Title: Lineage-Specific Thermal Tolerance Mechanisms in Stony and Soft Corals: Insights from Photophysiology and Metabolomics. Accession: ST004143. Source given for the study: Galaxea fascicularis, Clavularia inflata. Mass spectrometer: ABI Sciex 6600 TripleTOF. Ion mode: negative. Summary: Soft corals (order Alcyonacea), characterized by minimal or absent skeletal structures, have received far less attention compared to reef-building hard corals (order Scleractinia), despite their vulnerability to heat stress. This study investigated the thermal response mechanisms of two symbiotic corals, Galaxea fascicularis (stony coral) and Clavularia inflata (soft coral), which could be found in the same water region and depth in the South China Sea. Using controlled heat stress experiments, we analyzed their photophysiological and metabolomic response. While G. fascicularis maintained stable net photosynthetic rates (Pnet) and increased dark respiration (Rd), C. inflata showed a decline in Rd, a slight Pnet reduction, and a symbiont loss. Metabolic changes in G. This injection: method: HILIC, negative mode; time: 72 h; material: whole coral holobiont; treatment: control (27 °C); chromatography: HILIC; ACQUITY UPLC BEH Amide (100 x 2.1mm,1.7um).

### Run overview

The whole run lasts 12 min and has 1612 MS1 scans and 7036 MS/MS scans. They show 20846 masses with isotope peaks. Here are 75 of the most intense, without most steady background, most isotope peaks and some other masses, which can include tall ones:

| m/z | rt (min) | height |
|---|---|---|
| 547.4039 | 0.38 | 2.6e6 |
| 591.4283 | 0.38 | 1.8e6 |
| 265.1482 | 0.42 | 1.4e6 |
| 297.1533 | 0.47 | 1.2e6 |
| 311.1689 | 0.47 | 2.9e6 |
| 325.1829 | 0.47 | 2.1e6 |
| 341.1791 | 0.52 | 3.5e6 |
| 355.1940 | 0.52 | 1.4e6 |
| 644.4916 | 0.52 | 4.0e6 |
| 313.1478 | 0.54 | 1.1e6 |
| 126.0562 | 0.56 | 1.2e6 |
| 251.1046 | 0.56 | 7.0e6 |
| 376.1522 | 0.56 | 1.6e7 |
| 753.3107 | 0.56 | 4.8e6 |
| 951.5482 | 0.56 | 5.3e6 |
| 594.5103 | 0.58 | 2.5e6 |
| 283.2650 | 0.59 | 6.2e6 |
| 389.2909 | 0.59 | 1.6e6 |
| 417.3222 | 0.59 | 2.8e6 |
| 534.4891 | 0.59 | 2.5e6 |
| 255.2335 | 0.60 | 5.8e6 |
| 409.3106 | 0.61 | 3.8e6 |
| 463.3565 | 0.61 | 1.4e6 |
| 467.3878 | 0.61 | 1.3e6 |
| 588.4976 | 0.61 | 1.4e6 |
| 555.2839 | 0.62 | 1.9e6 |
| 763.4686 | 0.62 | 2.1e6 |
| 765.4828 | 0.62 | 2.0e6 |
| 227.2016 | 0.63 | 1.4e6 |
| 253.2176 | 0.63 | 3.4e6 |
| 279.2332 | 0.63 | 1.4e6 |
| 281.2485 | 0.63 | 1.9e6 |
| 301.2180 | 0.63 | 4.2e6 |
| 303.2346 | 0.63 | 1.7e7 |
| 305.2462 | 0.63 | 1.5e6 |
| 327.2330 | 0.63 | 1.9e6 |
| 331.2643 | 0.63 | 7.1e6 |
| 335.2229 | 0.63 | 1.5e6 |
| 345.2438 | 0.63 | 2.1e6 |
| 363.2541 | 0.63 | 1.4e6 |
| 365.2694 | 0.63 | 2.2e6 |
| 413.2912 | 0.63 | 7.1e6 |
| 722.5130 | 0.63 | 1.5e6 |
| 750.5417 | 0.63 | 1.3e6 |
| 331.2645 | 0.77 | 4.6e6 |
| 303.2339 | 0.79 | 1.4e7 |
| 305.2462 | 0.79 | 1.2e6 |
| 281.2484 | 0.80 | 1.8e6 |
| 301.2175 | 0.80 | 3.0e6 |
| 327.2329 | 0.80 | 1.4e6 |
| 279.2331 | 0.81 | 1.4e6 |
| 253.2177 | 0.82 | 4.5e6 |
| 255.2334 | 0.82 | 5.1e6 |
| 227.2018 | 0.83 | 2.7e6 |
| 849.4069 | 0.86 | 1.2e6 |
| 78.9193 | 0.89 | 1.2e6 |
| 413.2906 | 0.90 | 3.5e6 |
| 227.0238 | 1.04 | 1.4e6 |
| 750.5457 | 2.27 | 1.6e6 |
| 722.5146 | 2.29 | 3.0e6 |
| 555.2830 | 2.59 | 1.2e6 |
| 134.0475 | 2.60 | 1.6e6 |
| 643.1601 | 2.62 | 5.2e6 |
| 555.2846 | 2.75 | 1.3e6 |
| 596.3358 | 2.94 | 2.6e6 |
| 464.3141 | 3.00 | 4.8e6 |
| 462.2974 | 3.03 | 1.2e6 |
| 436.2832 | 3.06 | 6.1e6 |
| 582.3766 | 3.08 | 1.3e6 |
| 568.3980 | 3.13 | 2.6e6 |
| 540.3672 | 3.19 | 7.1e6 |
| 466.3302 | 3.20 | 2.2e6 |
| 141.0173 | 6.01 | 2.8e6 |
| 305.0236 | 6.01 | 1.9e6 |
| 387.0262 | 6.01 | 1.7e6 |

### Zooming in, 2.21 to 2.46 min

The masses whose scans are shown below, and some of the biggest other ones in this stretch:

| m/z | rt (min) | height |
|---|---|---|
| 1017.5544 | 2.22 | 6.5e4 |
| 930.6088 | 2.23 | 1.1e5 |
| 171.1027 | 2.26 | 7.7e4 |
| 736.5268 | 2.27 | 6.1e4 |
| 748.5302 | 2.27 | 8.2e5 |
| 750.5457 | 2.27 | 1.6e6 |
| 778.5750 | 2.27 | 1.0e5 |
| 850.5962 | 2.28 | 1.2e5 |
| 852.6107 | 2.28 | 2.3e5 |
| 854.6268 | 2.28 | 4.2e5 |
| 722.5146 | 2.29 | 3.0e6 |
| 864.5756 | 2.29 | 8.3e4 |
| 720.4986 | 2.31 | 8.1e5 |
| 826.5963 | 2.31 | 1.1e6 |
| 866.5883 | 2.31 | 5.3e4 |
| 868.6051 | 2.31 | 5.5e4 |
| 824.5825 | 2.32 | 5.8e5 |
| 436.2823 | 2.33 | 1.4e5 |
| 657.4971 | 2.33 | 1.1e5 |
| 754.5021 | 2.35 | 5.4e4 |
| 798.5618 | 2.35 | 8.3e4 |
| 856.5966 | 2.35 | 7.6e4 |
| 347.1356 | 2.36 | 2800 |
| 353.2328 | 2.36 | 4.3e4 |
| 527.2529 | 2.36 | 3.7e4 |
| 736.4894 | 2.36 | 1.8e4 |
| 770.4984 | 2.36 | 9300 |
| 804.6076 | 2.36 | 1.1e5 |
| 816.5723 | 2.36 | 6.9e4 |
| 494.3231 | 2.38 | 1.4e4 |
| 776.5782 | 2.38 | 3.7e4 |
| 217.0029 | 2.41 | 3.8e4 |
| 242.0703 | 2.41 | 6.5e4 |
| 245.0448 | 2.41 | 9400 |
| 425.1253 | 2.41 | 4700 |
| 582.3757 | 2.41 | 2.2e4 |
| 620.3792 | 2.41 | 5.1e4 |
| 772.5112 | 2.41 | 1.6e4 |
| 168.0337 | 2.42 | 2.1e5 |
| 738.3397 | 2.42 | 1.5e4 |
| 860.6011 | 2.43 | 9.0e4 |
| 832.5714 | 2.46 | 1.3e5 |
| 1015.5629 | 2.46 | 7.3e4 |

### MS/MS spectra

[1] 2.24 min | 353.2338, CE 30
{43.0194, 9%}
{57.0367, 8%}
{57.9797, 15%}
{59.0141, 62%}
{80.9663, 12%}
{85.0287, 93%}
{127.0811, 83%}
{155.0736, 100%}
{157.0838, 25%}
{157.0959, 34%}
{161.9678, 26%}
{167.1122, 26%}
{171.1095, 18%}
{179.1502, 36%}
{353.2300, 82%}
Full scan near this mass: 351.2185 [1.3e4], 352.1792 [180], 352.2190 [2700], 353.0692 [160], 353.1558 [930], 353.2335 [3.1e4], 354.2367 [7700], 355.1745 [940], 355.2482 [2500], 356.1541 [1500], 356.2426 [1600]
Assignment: By mass alone: 85.0287 C4H5O2-, 59.0141 C2H3O2-, 43.0194 C2H3O-. No formula scored well. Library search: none.

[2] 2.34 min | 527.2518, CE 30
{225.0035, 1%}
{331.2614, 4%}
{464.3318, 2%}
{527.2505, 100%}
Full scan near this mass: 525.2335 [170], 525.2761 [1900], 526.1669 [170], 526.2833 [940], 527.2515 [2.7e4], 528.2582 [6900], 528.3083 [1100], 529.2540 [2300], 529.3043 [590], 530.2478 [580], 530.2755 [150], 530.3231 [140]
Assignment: Ion formula probably C23H43O11S-. This scan alone may not settle the call.

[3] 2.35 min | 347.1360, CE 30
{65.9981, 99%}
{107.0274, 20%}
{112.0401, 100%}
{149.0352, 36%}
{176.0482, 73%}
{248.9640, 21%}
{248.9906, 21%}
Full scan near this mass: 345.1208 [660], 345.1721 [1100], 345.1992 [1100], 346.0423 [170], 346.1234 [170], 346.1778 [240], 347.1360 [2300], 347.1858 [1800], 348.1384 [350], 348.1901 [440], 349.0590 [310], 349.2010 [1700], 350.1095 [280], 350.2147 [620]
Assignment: Candidate ion formulas, none certain: C16H19N4O5- 0.63. If right, neutral C16H20N4O5, [M-H]-. Assuming C16H19N4O5-: assigned ions: 149.0352 C7H5N2O2-, 112.0401 C5H6NO2-, 65.9981 C3NO-. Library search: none.

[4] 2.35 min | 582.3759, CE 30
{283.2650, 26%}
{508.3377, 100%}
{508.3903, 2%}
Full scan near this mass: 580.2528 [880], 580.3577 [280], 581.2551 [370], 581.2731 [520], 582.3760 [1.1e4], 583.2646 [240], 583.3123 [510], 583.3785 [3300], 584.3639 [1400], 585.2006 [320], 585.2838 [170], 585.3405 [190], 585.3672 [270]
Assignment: Ion formula probably C28H57NO9P-. This scan alone may not settle the call.

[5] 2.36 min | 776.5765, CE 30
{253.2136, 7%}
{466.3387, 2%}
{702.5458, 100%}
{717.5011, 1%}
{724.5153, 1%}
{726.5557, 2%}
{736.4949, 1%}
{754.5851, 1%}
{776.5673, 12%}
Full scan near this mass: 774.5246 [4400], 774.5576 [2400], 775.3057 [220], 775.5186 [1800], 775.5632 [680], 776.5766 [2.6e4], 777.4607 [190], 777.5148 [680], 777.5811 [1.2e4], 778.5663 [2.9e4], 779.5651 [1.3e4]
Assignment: Ion formula probably C42H83NO9P-. Confidence 0.88. Likely class: Glycerophospholipids. This scan alone may not settle the call.
Annotated peaks:
  702.5458 C39H77NO7P- loss of C3H6O2

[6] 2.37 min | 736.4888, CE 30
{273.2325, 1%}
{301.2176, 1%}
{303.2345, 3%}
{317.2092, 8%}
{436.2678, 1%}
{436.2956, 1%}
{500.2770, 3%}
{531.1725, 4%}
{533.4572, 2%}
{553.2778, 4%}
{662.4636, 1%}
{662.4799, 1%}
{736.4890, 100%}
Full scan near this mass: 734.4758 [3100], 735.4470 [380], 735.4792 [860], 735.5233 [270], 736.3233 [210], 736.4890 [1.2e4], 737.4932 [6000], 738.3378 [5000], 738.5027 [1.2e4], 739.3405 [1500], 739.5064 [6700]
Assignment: Ion formula probably C41H71NO8P-. This scan alone may not settle the call.

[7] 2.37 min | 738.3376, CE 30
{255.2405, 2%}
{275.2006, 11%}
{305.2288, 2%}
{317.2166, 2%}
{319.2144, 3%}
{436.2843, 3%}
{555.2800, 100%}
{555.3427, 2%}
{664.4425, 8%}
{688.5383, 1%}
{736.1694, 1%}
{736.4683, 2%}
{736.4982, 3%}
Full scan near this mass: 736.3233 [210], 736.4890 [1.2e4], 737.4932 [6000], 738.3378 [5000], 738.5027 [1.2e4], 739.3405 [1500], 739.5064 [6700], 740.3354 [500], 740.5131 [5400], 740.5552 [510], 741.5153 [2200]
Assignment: Candidate ion formulas, none certain: C36H52NO15- 0.11. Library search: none. The spectrum may be mixed.

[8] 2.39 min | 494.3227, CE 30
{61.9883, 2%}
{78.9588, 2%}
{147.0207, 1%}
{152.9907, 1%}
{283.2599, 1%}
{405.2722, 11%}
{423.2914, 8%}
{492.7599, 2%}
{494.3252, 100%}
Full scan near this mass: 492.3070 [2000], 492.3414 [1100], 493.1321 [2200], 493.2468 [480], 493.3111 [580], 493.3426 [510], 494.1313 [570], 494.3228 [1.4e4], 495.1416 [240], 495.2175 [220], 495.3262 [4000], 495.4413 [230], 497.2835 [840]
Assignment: Candidate ion formulas, none certain: C24H49NO7P- 0.36. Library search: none.

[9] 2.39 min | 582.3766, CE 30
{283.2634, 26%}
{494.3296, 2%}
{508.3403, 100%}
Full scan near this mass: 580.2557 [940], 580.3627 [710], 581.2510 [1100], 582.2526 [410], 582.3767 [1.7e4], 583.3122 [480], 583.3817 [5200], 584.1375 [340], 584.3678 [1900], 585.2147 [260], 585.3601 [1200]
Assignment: Probably LPC 18:0, C26H54NO7P, as [M+CH3COO]-. Confidence 0.79.
Annotated peaks:
  508.3403 C25H51NO7P- loss of C3H6O2
  283.2634 C18H35O2-

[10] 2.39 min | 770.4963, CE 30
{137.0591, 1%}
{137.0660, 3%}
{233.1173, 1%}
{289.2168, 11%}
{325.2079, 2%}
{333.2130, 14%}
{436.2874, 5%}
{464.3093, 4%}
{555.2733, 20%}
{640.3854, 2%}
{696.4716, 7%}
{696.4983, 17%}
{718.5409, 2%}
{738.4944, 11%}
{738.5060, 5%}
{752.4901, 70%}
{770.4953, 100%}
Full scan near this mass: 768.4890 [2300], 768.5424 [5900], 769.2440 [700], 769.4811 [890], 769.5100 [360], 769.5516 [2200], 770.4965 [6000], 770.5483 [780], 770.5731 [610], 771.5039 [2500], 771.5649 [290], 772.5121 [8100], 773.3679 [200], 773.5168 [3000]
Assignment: Ion formula probably C41H73NO10P-. This scan alone may not settle the call. Confidence 0.78.
Annotated peaks:
  770.4953 C41H73NO10P- (precursor)
  752.4901 C41H71NO9P- loss of H2O
  696.4983 C39H71NO7P- loss of C2H2O3
  555.2733 C28H44O9P-
  289.2168 C19H29O2-
Possible structures for C41H74NO10P [M-H]- (probability):
  CCCCCCCCC=CCCCCCCC=COC(COC(=O)CC=CCC1C(O)CC(O)C1C=CC(O)CCCCC)COP(=O)(O)OCCN, p=0.12
  CCCCCCC=CCCCCCCCCC=COC(COC(=O)CC=CCC1C(O)CC(O)C1C=CC(O)CCCCC)COP(=O)(O)OCCN, p=0.10
  CCCCCCC=CCCCCCCCCC=COCC(COP(=O)(O)OCCN)OC(=O)CC=CCC1C(O)CC(O)C1C=CC(O)CCCCC, p=0.05
  CCCCCCCCC=CCCCCCCC=COCC(COP(=O)(O)OCCN)OC(=O)CC=CCC1C(O)CC(O)C1C=CC(O)CCCCC, p=0.04
  none of these, p=0.69

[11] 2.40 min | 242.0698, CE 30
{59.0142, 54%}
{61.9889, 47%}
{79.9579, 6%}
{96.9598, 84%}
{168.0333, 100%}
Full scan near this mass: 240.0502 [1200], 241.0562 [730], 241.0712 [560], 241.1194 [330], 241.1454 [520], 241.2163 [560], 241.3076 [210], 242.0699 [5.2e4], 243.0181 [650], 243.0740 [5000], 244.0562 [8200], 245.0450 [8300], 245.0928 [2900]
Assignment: Ion formula probably C7H16NO6S-. This ion alone may not settle the call. Confidence 0.59.
Annotated peaks:
  168.0333 C4H10NO4S- loss of C3H6O2
  96.9598 HO4S- loss of C7H15NO2
  59.0142 C2H3O2- loss of C5H13NO4S

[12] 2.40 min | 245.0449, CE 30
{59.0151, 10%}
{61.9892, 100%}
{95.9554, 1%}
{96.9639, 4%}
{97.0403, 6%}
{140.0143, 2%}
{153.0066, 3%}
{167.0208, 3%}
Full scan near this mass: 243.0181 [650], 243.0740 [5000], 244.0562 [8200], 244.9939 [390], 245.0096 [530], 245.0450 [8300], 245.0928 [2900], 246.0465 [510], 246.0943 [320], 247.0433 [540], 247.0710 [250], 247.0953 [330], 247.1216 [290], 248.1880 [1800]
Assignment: By mass alone: 97.0403 C4H5N2O-. Candidate ion formulas, none certain: C8H10ClN4O3- 0.09. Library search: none.

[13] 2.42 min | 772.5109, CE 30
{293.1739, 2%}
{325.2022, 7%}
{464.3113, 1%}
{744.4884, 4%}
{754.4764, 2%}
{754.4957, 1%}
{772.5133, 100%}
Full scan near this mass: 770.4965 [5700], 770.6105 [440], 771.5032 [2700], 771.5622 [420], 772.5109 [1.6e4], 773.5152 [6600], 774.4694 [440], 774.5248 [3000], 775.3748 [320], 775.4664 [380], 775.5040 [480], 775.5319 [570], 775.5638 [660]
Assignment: [M-H]- of C41H76NO10P; a weak lead is CCCCCCCCCCCCCCCCC=COCC(COP(=O)(O)OCCN)OC(=O)CC=CCC1C(O)CC(O)C1C=CC(O)CCCCC or something close to it. This scan alone may not settle the call. Confidence 0.50.
Annotated peaks:
  772.5133 C41H75NO10P- (precursor)
  754.4764 C41H71O10P-•
  325.2022 C18H29O5-
Possible structures for C41H76NO10P [M-H]- (probability):
  CCCCCCCCCCCCCCCCC=COCC(COP(=O)(O)OCCN)OC(=O)CC=CCC1C(O)CC(O)C1C=CC(O)CCCCC, p=0.32
  CCCCCCCCCCCCCCCCC=COC(COC(=O)CC=CCC1C(O)CC(O)C1C=CC(O)CCCCC)COP(=O)(O)OCCN, p=0.22
  none of these, p=0.46

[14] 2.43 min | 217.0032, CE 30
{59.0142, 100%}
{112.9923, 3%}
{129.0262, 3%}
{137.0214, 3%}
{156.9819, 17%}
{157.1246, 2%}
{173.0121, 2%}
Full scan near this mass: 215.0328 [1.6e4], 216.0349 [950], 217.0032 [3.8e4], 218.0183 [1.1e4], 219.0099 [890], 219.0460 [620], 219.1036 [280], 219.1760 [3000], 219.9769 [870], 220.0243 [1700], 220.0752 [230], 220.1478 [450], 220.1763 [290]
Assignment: Neutral losses: C2H4O2 to 156.9819. Candidate ion formulas, none certain: C4H11O6P2- 0.63; C5H5N4O4S- 0.34. If right, neutral C4H12O6P2, [M-H]-. Assuming C4H11O6P2-: peaks explained: 156.9819 C2H7O4P2-, 59.0142 C2H3O2-. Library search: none.

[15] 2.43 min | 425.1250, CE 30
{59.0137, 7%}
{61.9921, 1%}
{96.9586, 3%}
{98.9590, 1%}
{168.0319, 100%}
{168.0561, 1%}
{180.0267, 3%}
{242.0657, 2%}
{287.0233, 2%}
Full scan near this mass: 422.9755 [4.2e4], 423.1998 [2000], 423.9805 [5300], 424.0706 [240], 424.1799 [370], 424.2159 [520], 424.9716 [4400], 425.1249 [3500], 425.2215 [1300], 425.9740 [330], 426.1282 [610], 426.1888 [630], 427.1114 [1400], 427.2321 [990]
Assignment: By mass alone: 59.0137 C2H3O2-. No formula scored well. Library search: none. The spectrum may be mixed.

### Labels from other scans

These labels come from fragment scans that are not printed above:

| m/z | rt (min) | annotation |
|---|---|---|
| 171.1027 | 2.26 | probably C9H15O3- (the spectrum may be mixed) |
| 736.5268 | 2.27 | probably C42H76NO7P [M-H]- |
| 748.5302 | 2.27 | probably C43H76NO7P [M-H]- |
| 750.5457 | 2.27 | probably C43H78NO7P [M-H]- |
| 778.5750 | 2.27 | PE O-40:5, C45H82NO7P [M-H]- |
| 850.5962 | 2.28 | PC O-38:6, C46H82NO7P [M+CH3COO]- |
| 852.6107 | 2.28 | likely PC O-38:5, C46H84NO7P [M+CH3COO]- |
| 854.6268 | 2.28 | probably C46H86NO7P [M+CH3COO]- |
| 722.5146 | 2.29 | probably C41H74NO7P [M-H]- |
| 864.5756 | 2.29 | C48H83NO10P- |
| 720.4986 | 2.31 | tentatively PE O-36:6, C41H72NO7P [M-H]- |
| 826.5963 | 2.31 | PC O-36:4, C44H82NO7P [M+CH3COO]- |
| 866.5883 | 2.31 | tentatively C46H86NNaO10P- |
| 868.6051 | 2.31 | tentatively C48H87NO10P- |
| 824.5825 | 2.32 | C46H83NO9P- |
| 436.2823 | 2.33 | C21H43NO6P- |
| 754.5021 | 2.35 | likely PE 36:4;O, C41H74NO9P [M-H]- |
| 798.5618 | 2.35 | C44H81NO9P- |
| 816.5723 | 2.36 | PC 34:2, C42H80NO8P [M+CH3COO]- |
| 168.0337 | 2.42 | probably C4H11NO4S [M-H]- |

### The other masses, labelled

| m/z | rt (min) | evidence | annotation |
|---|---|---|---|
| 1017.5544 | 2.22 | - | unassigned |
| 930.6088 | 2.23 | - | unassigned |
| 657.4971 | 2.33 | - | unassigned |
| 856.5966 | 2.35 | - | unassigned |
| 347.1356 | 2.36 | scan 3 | unassigned |
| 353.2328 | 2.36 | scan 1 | unassigned |
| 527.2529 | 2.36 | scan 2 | tentatively C23H43O11S- |
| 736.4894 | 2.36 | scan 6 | tentatively C41H71NO8P- |
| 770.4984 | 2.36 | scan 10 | tentatively C41H73NO10P- |
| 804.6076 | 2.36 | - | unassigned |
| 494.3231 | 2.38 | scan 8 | unassigned |
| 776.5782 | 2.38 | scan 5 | tentatively C42H83NO9P- |
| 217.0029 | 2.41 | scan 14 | unassigned |
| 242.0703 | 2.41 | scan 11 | tentatively C7H16NO6S- |
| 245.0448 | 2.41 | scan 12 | unassigned |
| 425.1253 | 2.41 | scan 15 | unassigned |
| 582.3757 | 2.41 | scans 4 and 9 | likely LPC 18:0, C26H54NO7P [M+CH3COO]- |
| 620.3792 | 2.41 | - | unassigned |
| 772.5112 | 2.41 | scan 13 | tentatively CCCCCCCCCCCCCCCCC=COCC(COP(=O)(O)OCCN)OC(=O)CC=CCC1C(O)CC(O)C1C=CC(O)CCCCC or an isomer, C41H76NO10P [M-H]- |
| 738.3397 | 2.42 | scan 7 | unassigned |
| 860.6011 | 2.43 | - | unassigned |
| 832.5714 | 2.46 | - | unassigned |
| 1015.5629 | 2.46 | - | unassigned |